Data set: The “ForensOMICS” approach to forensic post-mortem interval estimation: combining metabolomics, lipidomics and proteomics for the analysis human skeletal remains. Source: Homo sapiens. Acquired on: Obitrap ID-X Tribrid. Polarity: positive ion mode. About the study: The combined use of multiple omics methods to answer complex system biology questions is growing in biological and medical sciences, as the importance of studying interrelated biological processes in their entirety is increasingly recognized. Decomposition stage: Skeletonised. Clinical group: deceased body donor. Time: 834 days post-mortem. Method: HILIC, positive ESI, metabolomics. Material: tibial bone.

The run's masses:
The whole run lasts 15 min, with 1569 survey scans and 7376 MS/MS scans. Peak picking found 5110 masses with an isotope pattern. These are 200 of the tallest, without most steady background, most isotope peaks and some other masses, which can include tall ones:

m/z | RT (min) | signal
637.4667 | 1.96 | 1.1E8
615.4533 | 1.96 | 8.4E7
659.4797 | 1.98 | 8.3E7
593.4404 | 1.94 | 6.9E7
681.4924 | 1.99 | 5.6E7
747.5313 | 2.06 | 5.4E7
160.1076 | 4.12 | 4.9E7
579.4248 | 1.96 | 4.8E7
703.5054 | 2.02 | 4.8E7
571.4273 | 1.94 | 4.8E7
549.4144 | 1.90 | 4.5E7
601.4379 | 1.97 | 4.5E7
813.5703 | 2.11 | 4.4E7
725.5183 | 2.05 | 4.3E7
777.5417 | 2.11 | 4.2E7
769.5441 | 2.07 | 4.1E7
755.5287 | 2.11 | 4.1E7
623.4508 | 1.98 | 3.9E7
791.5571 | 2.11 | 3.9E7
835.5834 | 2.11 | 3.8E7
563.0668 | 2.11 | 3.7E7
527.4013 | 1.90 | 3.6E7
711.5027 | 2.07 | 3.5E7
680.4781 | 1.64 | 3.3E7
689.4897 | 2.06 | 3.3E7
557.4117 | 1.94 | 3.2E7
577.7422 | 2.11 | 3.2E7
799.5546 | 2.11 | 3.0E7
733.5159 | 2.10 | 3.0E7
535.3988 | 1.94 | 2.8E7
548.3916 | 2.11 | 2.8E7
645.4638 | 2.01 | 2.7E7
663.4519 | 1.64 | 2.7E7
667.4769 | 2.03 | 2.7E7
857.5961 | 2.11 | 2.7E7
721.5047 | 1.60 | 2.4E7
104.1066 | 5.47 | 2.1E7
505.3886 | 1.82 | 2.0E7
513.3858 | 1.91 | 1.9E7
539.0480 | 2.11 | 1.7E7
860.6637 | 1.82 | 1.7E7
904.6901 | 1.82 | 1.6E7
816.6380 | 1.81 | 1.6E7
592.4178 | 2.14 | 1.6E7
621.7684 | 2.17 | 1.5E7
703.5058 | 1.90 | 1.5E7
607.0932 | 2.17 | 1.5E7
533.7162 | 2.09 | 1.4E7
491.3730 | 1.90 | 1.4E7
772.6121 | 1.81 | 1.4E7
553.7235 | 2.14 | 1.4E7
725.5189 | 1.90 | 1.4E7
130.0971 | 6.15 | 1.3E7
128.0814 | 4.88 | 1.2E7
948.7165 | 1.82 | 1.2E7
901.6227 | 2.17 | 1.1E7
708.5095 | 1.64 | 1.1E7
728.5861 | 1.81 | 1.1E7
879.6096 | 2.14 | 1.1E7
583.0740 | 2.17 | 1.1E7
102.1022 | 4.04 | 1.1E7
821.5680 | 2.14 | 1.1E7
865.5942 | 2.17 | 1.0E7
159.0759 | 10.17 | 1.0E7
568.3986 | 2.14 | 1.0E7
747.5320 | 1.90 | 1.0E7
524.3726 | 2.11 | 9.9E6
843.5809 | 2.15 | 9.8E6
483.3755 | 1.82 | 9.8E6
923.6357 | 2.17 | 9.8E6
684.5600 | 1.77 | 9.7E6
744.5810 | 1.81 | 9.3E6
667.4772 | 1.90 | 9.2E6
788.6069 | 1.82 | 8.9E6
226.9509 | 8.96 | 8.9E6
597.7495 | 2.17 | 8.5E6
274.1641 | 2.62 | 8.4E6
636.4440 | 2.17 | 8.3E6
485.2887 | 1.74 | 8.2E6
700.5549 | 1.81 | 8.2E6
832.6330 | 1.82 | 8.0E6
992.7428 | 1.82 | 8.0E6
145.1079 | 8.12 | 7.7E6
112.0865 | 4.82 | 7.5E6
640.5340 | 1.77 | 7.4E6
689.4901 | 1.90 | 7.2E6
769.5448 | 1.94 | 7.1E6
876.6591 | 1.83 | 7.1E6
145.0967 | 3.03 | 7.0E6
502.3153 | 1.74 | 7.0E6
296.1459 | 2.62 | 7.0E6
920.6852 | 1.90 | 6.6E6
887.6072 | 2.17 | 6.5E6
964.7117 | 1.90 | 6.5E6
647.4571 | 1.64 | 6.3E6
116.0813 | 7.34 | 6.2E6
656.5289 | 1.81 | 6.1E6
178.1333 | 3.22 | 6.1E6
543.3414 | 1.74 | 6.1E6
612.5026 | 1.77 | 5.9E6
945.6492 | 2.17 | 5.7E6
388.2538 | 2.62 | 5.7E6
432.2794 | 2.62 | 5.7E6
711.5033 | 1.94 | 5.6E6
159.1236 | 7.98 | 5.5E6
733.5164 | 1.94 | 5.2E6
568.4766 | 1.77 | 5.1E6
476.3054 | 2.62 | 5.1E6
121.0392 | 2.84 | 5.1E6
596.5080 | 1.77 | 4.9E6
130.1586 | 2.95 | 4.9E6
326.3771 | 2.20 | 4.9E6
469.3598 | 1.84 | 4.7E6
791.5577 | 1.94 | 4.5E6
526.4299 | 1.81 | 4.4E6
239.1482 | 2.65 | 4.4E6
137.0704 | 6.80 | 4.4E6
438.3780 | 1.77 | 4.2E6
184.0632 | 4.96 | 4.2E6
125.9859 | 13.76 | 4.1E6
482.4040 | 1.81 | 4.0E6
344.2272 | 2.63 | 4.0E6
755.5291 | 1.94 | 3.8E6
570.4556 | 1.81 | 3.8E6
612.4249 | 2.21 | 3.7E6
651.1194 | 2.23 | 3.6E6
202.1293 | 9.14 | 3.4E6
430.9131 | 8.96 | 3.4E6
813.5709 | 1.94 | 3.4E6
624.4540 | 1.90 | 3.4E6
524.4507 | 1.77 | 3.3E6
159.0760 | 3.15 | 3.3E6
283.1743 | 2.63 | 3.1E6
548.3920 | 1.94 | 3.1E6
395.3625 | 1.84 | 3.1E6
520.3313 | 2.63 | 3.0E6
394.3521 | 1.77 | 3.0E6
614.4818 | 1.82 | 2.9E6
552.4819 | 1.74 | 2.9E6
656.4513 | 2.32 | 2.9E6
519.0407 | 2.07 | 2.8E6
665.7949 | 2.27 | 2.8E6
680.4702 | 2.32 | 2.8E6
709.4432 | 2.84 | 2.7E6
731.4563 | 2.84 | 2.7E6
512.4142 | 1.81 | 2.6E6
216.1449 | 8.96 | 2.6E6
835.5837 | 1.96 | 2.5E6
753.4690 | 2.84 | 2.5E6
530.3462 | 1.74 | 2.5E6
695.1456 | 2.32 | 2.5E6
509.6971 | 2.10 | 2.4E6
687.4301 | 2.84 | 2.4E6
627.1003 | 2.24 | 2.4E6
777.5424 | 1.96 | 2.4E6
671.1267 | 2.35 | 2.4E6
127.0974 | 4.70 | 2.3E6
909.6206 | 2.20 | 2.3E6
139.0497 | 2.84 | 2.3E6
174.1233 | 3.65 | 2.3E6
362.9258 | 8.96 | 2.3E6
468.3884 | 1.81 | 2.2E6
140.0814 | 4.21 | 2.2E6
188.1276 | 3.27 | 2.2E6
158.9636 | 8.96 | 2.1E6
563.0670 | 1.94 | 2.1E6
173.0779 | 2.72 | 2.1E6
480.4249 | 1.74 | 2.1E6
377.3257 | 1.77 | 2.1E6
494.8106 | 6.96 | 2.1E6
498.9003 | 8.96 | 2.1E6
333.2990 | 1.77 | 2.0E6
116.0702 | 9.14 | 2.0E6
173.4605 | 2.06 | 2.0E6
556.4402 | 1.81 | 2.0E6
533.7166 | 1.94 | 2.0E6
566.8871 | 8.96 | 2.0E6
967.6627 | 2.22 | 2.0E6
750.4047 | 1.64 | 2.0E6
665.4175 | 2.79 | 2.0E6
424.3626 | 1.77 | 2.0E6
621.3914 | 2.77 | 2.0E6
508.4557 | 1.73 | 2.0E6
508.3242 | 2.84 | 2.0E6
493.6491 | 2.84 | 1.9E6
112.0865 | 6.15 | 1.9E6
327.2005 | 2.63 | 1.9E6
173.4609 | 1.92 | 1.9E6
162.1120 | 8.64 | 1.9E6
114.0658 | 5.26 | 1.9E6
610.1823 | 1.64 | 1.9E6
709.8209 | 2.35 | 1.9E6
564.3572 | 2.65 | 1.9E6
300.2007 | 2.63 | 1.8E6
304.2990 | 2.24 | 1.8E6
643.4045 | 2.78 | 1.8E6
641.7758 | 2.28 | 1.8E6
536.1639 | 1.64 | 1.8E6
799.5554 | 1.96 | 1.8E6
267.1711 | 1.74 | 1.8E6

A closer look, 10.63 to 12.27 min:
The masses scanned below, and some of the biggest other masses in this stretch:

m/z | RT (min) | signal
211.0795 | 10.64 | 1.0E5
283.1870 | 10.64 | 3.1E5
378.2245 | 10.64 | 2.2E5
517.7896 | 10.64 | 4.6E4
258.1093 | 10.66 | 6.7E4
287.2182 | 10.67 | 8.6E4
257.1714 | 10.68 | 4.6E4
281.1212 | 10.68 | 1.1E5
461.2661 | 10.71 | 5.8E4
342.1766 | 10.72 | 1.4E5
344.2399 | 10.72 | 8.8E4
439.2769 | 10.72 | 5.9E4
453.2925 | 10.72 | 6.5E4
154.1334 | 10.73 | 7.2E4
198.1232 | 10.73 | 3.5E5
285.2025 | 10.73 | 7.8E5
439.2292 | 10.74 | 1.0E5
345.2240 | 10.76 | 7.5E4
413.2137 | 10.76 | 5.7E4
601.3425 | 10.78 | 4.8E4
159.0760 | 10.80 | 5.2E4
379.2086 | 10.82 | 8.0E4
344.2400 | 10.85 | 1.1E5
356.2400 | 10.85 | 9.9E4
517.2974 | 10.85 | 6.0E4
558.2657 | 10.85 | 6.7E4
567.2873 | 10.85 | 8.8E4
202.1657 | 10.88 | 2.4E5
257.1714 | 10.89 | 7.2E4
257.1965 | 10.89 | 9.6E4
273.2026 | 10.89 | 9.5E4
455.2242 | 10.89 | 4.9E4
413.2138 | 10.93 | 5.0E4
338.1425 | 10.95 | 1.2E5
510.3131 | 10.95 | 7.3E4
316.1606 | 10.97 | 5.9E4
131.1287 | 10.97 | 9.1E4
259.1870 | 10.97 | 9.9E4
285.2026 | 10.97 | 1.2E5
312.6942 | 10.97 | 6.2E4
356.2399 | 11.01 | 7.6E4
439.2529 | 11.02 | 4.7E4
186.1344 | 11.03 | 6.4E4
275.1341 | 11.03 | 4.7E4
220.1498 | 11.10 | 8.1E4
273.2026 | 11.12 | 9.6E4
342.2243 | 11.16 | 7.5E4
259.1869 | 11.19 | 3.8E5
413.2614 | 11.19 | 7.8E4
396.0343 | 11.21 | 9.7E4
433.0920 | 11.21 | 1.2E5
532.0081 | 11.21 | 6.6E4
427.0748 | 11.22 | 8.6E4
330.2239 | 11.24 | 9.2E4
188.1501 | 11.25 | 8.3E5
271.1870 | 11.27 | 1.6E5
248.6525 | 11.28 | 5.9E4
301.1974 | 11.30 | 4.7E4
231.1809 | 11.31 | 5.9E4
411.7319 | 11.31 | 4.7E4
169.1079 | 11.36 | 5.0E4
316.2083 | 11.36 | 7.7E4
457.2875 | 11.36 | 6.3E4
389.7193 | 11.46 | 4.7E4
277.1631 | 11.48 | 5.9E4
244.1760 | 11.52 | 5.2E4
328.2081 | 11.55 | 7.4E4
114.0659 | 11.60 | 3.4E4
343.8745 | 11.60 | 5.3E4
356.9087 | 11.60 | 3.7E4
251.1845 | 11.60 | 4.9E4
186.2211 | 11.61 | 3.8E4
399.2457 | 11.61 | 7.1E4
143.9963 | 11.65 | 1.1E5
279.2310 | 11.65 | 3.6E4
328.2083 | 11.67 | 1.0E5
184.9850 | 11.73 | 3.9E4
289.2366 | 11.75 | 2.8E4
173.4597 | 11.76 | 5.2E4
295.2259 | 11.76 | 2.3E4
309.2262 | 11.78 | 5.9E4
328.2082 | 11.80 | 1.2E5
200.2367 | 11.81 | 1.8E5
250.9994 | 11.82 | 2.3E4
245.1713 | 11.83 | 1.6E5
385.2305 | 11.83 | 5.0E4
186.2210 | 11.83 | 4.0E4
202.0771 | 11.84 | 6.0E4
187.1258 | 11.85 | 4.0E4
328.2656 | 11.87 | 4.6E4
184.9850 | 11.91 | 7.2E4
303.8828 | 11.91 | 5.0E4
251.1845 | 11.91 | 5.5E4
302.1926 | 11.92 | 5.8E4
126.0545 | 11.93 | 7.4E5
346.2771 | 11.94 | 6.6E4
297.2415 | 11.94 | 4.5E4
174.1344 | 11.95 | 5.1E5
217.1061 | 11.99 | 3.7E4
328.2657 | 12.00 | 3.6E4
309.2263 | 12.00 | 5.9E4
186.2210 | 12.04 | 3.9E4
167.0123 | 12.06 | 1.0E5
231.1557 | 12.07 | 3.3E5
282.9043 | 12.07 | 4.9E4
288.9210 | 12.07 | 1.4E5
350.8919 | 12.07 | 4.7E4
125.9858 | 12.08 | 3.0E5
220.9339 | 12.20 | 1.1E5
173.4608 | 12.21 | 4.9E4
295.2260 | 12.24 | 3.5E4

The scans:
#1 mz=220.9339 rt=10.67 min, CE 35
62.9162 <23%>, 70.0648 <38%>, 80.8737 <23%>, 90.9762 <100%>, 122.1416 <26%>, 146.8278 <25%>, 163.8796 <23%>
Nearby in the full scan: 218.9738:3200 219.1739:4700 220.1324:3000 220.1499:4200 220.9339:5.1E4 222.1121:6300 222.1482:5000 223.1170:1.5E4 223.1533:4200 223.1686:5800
Reads as inorganic or metal-containing ion. Confidence 0.65.

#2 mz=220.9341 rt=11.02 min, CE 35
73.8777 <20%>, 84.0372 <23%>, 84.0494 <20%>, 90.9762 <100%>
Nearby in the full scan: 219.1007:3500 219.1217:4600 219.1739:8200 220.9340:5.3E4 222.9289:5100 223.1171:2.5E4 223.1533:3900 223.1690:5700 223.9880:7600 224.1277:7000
Reads as inorganic or metal-containing ion. Confidence 0.65.

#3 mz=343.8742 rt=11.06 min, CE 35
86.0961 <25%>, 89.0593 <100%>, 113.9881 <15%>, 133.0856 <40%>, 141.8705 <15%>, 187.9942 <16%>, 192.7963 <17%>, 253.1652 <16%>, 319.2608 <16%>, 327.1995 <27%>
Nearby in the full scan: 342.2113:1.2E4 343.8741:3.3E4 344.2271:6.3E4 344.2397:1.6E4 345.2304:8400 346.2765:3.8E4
Not annotated. The spectrum may be mixed.

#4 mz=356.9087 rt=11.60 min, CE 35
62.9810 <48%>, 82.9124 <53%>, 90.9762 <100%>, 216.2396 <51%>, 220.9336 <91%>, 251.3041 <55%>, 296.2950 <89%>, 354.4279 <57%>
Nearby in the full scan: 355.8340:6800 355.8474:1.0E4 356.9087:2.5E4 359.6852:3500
Reads as inorganic or metal-containing ion. This scan alone may not settle the call. Confidence 0.78.

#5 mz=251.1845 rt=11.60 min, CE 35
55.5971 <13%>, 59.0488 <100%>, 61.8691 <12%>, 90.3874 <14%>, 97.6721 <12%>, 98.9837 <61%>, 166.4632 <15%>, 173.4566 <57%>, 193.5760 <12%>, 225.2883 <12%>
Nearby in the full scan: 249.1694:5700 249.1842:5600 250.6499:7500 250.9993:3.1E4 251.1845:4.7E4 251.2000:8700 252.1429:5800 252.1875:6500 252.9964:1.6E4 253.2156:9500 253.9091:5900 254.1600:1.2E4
Ion formula C12H27O5+; adduct and structure open. This scan alone may not settle the call. Some main peaks are unassigned, so the spectrum may be mixed. The spectrum may be mixed.

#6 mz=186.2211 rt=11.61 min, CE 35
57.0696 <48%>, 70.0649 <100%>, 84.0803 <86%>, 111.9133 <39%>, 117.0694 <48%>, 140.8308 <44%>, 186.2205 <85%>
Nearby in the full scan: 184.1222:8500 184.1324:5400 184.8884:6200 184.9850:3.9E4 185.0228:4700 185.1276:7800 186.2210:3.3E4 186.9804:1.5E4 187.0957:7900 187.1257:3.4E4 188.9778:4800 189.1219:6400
Ion formula C12H28N+; adduct and structure open.

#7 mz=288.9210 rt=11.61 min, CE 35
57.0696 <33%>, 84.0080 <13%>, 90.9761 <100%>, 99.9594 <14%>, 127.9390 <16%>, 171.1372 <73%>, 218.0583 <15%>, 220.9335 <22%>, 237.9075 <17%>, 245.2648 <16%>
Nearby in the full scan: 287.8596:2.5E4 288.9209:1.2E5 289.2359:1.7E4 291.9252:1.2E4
Unknown.

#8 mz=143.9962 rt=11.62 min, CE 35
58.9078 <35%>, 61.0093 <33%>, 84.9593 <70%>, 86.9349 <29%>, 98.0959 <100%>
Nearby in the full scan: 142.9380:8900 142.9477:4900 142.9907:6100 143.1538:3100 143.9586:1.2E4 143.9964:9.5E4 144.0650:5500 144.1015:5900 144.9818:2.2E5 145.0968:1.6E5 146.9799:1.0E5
Reads as inorganic or metal-containing ion. This scan alone may not settle the call. Confidence 0.78.

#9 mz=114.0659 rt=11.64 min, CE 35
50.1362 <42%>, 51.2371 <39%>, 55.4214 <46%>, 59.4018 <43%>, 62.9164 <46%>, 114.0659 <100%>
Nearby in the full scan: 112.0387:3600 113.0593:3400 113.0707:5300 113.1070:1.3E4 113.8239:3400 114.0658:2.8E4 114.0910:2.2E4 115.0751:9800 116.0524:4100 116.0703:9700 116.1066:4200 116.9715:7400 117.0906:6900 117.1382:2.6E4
Ion formula C4H8N3O+; adduct and structure open. This scan alone may not settle the call.

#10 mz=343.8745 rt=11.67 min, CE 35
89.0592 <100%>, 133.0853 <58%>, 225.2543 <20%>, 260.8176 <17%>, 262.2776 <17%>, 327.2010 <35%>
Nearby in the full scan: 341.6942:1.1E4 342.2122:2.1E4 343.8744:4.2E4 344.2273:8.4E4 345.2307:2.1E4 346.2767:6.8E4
Not annotated. The spectrum may be mixed.

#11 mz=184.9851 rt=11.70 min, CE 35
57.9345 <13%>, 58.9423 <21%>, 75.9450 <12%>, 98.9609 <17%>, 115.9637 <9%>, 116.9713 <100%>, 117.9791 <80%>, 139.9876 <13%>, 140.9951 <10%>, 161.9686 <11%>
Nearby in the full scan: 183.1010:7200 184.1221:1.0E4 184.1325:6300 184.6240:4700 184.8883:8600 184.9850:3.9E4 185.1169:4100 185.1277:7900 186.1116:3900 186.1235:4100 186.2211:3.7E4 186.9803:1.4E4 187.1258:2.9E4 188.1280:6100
Reads as inorganic or metal-containing ion. Confidence 0.80.

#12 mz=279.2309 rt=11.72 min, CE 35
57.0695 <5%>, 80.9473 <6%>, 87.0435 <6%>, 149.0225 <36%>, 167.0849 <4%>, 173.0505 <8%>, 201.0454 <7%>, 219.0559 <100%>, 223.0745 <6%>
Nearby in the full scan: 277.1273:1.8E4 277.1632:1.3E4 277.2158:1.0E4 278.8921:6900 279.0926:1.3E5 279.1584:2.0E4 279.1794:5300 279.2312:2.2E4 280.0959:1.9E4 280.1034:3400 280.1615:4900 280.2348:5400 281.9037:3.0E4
Ion formula C18H31O2+; adduct and structure open. This scan alone may not settle the call. Some main peaks are unassigned, so the spectrum may be mixed. The spectrum may be mixed.

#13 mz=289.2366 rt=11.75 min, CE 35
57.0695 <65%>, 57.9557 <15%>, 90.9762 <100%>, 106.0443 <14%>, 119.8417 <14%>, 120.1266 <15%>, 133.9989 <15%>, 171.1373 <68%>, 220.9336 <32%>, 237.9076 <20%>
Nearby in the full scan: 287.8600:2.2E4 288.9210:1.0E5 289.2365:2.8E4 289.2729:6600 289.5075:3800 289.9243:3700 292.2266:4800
C16H33O4+; most likely C16H32O4 as [M+H]+. No structure assigned. Some main peaks are unassigned, so the spectrum may be mixed. The spectrum may be mixed.

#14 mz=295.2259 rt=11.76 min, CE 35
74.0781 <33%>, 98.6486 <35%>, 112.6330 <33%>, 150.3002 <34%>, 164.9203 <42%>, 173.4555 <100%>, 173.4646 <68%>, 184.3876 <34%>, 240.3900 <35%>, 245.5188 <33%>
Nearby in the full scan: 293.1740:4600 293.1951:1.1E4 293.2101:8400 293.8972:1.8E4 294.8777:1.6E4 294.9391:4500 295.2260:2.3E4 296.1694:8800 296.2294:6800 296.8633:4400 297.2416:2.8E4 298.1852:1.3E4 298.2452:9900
Best ion formula, uncertain: C18H31O3+. This scan alone may not settle the call. Some main peaks are unassigned, so the spectrum may be mixed.

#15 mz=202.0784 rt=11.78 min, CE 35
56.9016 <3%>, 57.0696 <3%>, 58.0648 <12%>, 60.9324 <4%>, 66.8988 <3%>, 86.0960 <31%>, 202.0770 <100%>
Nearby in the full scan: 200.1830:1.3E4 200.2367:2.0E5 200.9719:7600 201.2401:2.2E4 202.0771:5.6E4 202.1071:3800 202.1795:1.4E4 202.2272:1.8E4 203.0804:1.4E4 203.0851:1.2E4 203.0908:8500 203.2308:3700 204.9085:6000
Not annotated.

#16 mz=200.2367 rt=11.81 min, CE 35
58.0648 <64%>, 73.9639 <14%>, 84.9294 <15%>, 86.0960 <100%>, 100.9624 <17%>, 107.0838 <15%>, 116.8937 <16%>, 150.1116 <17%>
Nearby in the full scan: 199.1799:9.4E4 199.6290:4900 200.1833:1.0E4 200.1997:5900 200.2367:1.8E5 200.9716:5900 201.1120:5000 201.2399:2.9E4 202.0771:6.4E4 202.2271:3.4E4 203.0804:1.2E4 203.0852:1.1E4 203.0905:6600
Ion formula C13H30N+; adduct and structure open. Confidence 0.98. Class: Organonitrogen compounds. This scan alone may not settle the call.
Structure candidates for C13H30N [M]+, most likely first:
- triethyl(heptyl)azanium, CCCCCCC[N+](CC)(CC)CC 0.11
- diethyl-methyl-octylazanium, CCCCCCCC[N+](C)(CC)CC 0.08
- other 0.81
Peaks:
- 58.0648 C3H8N+
- 86.0960 C5H12N+

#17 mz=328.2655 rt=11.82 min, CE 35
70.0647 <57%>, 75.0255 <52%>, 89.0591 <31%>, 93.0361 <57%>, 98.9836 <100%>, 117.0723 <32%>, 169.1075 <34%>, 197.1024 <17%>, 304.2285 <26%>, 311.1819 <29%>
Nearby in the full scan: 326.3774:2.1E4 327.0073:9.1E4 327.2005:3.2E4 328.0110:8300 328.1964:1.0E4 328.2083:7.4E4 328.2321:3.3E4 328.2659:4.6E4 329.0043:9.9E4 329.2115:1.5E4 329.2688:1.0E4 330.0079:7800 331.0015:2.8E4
Not annotated. The spectrum may be mixed.

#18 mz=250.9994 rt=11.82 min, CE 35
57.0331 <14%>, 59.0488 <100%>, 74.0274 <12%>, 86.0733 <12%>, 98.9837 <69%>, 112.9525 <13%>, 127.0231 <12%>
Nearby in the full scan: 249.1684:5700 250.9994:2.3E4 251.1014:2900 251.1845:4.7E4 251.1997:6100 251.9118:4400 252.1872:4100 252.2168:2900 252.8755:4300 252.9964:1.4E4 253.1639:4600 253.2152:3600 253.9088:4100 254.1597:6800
Tentatively Bis-(1-chloro-2-propyl) phosphate, CC(CCl)OP(=O)(O)OC(C)CCl (C6H13Cl2O4P, [M+H]+). This scan alone may not settle the call. Confidence 0.66. The spectrum may be mixed.
Structure candidates for C6H13Cl2O4P [M+H]+, most likely first:
- Bis-(1-chloro-2-propyl) phosphate, CC(CCl)OP(=O)(O)OC(C)CCl 0.66
- other 0.34
Peaks:
- 57.0331 C3H5O+
- 59.0488 C3H7O+

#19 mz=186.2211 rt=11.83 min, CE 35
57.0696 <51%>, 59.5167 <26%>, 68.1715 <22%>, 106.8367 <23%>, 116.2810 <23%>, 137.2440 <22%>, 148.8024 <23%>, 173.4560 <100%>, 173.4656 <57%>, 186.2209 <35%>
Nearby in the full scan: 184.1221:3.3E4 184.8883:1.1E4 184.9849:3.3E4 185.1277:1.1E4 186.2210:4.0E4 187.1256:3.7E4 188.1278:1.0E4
Ion formula C12H28N+; adduct and structure open. This scan alone may not settle the call. Some main peaks are unassigned, so the spectrum may be mixed.

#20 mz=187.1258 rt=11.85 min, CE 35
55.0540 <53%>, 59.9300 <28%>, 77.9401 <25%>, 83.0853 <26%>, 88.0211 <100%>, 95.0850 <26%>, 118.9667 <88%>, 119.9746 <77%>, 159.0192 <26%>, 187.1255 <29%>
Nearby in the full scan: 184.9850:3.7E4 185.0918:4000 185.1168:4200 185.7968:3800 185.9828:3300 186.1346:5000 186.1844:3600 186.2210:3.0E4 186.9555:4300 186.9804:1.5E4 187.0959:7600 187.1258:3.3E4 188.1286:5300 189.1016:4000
Ion formula C9H19N2S+; adduct and structure open. This scan alone may not settle the call. Some main peaks are unassigned, so the spectrum may be mixed.

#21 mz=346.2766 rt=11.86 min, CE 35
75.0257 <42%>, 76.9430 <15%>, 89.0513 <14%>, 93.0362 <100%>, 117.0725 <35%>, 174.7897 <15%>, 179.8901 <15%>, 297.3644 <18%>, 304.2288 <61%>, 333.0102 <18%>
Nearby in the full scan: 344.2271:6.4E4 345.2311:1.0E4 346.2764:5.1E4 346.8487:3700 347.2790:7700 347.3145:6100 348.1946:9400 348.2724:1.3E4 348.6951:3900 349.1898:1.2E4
Candidate ion formulas, none certain: C19H40NO2S+ 0.15. Precursor loses C3H6 to 304.2288.

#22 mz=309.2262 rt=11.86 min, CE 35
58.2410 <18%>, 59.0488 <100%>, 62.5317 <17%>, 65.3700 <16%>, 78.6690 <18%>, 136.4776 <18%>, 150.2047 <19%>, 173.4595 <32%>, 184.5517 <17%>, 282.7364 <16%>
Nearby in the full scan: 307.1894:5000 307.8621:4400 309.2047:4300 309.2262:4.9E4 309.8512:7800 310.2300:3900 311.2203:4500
Ion formula C15H33O6+; adduct and structure open. This scan alone may not settle the call. Some main peaks are unassigned, so the spectrum may be mixed.

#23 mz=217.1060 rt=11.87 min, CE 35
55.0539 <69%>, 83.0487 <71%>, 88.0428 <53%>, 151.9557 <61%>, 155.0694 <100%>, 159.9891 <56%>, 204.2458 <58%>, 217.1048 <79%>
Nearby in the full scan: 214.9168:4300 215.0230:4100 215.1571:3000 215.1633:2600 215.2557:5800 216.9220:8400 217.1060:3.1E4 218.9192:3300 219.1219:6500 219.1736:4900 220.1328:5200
C10H17O5+; most likely C10H16O5 as [M+H]+. No structure assigned. This scan alone may not settle the call. Confidence 0.75.
Peaks:
- 55.0539 C4H7+
- 83.0487 C5H7O+
- 155.0694 C8H11O3+ (loss of C2H6O2)
- 217.1048 C10H17O5+ (precursor)

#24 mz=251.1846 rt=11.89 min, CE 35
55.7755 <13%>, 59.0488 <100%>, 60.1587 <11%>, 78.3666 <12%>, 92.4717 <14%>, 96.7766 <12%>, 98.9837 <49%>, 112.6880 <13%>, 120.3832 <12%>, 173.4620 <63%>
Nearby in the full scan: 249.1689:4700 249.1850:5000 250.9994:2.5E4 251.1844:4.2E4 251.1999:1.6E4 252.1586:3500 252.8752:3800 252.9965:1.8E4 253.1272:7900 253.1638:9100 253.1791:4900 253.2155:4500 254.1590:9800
C12H27O5+; most likely C12H26O5 as [M+H]+. No structure assigned. Some main peaks are unassigned, so the spectrum may be mixed.

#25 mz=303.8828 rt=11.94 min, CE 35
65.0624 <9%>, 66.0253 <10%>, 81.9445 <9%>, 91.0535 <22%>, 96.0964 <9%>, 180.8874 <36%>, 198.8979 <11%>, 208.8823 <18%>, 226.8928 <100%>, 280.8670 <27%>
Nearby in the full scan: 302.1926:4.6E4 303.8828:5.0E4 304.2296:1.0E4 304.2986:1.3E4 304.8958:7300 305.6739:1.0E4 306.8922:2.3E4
Reads as inorganic or metal-containing ion. Confidence 0.80.

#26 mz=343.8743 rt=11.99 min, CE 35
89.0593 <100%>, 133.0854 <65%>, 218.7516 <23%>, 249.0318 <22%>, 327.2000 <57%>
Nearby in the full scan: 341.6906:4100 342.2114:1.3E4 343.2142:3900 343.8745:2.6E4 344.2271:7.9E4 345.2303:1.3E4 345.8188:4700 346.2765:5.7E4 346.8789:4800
Not annotated. The spectrum may be mixed.

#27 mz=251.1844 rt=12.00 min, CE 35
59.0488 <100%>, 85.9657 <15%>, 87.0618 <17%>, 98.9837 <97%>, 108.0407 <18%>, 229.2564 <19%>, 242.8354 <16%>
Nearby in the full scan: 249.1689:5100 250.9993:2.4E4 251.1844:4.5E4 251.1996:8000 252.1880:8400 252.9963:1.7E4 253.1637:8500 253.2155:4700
Ion formula C12H27O5+; adduct and structure open. This scan alone may not settle the call. Some main peaks are unassigned, so the spectrum may be mixed.

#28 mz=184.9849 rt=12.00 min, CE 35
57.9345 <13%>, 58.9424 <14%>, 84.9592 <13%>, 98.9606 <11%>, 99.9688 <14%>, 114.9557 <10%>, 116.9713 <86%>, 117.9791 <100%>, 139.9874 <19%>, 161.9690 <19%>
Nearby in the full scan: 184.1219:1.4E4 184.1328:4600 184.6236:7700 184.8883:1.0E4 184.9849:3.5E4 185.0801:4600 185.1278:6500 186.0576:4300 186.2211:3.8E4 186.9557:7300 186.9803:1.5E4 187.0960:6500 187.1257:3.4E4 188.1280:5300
Reads as inorganic or metal-containing ion. Confidence 0.80.

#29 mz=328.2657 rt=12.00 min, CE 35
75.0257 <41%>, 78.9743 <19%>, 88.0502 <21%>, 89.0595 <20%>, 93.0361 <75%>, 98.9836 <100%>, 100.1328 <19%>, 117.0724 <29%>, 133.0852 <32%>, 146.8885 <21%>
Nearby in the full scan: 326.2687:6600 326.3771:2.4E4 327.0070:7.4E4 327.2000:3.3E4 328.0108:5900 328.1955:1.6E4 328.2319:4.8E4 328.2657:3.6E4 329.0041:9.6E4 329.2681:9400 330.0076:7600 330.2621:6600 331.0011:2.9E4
Not annotated. The spectrum may be mixed.

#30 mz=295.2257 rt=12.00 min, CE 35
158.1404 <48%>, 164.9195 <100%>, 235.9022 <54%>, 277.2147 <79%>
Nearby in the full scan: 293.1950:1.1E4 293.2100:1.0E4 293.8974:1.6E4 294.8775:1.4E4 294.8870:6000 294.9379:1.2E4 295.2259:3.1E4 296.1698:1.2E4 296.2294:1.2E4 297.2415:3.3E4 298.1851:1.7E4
Best ion formula, uncertain: C18H31O3+. Some main peaks are unassigned, so the spectrum may be mixed. The spectrum may be mixed.

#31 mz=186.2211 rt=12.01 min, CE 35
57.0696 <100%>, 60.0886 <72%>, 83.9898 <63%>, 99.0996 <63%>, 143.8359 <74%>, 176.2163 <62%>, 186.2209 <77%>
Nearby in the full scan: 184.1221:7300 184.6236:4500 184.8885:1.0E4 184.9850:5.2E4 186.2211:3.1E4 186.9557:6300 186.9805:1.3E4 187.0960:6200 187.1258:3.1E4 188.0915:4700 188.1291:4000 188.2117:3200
Best ion formula, uncertain: C12H28N+. Some main peaks are unassigned, so the spectrum may be mixed.

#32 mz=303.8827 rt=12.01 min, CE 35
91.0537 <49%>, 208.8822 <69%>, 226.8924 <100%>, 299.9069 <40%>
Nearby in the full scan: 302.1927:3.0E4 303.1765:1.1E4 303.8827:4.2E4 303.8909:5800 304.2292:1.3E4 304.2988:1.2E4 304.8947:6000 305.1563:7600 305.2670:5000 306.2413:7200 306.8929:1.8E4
Reads as inorganic or metal-containing ion. Confidence 0.65.

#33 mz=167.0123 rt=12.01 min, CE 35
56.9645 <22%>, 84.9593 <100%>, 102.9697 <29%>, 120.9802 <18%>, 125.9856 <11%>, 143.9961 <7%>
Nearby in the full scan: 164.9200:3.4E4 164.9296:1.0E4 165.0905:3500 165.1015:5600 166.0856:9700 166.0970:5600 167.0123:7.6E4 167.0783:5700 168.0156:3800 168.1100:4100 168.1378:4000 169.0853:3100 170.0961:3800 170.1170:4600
Reads as inorganic or metal-containing ion. Confidence 0.80.

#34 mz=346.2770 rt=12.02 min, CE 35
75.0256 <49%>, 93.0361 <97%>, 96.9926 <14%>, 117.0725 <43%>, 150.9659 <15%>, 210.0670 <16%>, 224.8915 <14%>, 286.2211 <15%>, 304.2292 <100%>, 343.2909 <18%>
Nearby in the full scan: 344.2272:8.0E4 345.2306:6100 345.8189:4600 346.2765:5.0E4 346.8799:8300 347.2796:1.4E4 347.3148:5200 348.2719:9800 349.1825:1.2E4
Candidate ion formulas, none certain: C19H40NO2S+ 0.08. Precursor loses C3H6 to 304.2292.

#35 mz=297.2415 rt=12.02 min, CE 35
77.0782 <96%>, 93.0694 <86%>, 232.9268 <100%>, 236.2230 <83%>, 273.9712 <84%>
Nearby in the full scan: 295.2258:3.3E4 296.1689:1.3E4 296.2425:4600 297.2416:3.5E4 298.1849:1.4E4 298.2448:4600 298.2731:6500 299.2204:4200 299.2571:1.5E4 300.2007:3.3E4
Best ion formula, uncertain: C18H33O3+. Some main peaks are unassigned, so the spectrum may be mixed.

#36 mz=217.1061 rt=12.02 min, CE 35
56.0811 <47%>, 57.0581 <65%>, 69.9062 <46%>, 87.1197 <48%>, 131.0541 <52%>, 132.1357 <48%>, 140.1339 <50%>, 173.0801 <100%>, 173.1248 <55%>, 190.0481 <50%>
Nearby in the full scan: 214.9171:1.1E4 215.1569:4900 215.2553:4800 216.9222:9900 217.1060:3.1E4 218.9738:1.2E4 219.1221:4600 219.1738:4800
Best ion formula, uncertain: C10H17O5+. This scan alone may not settle the call. Some main peaks are unassigned, so the spectrum may be mixed.

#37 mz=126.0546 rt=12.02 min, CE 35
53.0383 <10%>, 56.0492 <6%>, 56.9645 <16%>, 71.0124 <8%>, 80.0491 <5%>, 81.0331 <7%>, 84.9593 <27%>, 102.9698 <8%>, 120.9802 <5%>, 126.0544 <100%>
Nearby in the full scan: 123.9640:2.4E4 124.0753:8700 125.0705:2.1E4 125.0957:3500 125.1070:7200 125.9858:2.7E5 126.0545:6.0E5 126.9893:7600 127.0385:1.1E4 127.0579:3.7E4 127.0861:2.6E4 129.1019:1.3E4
C6H8NO2+; most likely C6H7NO2 as [M+H]+. No structure assigned.

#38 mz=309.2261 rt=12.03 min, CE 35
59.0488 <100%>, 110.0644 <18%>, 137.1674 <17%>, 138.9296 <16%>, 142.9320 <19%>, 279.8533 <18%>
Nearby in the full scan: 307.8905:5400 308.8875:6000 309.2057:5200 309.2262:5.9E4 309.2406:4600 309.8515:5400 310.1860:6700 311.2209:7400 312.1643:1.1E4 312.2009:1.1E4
Tentatively PPG (5), CC(O)COC(C)COC(C)COC(C)COC(C)CO (C15H32O6, [M+H]+). Confidence 0.57.
Structure candidates for C15H32O6 [M+H]+, most likely first:
- PPG (5), CC(O)COC(C)COC(C)COC(C)COC(C)CO 0.57
- 1,2,3-Tris((1-ethoxy)ethoxy)propane, CCOC(C)OCC(COC(C)OCC)OC(C)OCC 0.03
- other 0.40
Peaks:
- 59.0488 C3H7O+

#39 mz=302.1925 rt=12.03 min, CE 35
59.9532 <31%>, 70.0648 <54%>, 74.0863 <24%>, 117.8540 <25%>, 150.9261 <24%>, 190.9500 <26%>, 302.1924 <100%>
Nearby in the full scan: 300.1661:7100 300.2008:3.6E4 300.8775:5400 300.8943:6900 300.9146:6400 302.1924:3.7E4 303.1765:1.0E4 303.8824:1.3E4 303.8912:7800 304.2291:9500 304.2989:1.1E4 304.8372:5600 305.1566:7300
Ion formula C11H24N7O3+; adduct and structure open. This scan alone may not settle the call.

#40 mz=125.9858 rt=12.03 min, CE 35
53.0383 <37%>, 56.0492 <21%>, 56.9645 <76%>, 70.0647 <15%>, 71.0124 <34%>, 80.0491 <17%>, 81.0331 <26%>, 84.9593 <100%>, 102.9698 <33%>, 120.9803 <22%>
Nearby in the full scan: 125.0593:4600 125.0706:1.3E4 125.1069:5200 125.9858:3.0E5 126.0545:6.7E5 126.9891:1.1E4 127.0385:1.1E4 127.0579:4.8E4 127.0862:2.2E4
No annotation. The spectrum may be mixed.

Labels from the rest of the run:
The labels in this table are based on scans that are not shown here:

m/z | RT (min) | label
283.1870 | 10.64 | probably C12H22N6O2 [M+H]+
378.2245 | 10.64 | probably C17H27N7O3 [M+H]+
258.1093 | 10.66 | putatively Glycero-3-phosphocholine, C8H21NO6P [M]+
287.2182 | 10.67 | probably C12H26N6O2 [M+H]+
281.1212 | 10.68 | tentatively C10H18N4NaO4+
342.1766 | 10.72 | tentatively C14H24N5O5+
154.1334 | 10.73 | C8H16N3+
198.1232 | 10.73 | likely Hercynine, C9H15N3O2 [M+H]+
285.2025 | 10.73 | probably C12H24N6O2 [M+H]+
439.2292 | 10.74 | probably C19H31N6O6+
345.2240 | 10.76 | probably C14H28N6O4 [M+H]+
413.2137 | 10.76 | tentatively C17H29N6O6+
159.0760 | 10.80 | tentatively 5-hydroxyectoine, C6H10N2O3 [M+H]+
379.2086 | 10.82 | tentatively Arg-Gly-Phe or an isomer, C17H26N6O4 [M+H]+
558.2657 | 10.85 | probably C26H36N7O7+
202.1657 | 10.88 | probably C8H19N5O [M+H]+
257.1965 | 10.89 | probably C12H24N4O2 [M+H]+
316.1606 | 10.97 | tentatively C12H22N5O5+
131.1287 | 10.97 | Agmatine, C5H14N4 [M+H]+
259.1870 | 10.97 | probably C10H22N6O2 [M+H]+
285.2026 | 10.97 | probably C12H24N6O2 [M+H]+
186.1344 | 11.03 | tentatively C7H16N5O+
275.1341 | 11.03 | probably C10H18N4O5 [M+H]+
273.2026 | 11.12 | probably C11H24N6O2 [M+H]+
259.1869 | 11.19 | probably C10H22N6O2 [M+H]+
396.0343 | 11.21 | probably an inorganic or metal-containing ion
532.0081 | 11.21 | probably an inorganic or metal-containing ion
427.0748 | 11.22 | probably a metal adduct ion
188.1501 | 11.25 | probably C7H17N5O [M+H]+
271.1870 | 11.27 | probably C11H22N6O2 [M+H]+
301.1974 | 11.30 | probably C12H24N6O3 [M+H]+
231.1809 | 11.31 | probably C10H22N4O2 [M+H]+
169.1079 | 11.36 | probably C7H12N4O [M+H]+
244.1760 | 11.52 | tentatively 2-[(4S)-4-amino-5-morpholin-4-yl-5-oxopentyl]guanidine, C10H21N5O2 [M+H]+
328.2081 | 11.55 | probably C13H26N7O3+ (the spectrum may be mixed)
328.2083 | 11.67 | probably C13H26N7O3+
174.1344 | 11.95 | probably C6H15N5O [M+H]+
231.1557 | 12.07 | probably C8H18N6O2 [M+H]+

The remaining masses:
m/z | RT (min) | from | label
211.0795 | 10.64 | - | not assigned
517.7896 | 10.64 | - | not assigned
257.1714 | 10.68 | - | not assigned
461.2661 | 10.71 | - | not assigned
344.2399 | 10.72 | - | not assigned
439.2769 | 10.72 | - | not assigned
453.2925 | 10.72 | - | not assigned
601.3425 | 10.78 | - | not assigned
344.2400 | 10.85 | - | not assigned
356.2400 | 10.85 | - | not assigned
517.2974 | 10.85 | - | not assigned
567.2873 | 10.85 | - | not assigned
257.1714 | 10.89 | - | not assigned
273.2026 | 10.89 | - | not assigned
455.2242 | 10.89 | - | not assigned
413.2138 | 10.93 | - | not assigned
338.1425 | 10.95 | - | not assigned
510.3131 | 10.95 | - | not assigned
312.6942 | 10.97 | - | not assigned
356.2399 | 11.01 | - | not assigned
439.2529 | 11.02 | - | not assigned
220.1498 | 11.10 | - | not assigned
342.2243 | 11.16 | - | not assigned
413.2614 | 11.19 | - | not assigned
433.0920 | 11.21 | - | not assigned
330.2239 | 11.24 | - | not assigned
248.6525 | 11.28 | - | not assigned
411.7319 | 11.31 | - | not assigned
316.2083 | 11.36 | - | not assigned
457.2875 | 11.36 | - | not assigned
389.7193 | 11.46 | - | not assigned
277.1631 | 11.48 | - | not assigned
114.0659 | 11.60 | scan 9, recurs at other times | probably C4H8N3O+ (perhaps background, or a peak's tail)
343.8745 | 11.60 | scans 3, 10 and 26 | not assigned
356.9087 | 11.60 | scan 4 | probably an inorganic or metal-containing ion
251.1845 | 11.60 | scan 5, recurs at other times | probably C12H27O5+ (the spectrum may be mixed) (perhaps background, or a peak's tail)
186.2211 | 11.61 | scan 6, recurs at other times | probably C12H28N+ (perhaps background, or a peak's tail)
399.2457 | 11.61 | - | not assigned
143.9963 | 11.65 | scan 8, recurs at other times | probably an inorganic or metal-containing ion (perhaps background, or a peak's tail)
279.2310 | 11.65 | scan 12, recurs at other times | probably C18H31O2+ (the spectrum may be mixed) (perhaps background, or a peak's tail)
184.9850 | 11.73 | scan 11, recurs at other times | probably an inorganic or metal-containing ion (perhaps background, or a peak's tail)
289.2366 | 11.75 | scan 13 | probably C16H32O4 [M+H]+ (the spectrum may be mixed)
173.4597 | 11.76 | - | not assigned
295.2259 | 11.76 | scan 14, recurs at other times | tentatively C18H31O3+ (the spectrum may be mixed) (perhaps background, or a peak's tail)
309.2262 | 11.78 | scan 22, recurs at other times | probably C15H33O6+ (the spectrum may be mixed) (perhaps background, or a peak's tail)
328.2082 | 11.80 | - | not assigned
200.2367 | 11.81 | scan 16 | probably C13H30N+
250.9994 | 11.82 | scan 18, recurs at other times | tentatively Bis-(1-chloro-2-propyl) phosphate, C6H13Cl2O4P [M+H]+ (the spectrum may be mixed), usually a lab contaminant (perhaps background, or a peak's tail)
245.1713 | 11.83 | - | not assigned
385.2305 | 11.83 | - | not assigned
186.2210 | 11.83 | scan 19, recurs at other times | probably C12H28N+ (the spectrum may be mixed) (perhaps background, or a peak's tail)
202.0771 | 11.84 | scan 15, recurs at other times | not assigned (perhaps background, or a peak's tail)
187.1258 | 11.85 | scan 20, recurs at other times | probably C9H19N2S+ (the spectrum may be mixed) (perhaps background, or a peak's tail)
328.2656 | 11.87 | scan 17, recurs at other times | not assigned (perhaps background, or a peak's tail)
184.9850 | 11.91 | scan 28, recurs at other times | probably an inorganic or metal-containing ion (perhaps background, or a peak's tail)
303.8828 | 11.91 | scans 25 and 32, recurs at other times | probably an inorganic or metal-containing ion (perhaps background, or a peak's tail)
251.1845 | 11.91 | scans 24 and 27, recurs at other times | probably C12H26O5 [M+H]+ (the spectrum may be mixed) (perhaps background, or a peak's tail)
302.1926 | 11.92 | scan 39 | probably C11H24N7O3+
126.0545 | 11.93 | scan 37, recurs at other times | probably C6H7NO2 [M+H]+ (perhaps background, or a peak's tail)
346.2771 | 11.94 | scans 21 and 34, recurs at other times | not assigned (perhaps background, or a peak's tail)
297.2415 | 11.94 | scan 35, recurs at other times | tentatively C18H33O3+ (the spectrum may be mixed) (perhaps background, or a peak's tail)
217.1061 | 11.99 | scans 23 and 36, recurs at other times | probably C10H16O5 [M+H]+ (perhaps background, or a peak's tail)
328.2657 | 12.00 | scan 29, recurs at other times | not assigned (perhaps background, or a peak's tail)
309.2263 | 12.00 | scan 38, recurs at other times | tentatively PPG (5), C15H32O6 [M+H]+, usually a lab contaminant (perhaps background, or a peak's tail)
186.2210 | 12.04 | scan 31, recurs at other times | tentatively C12H28N+ (the spectrum may be mixed) (perhaps background, or a peak's tail)
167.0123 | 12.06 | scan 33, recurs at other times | probably an inorganic or metal-containing ion (perhaps background, or a peak's tail)
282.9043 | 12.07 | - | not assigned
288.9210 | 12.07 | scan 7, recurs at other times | not assigned (perhaps background, or a peak's tail)
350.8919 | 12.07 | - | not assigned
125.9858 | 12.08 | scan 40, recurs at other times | not assigned (perhaps background, or a peak's tail)
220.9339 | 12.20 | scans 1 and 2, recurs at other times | probably an inorganic or metal-containing ion (perhaps background, or a peak's tail)
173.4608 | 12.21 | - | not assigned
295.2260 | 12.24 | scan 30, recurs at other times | tentatively C18H31O3+ (the spectrum may be mixed) (perhaps background, or a peak's tail)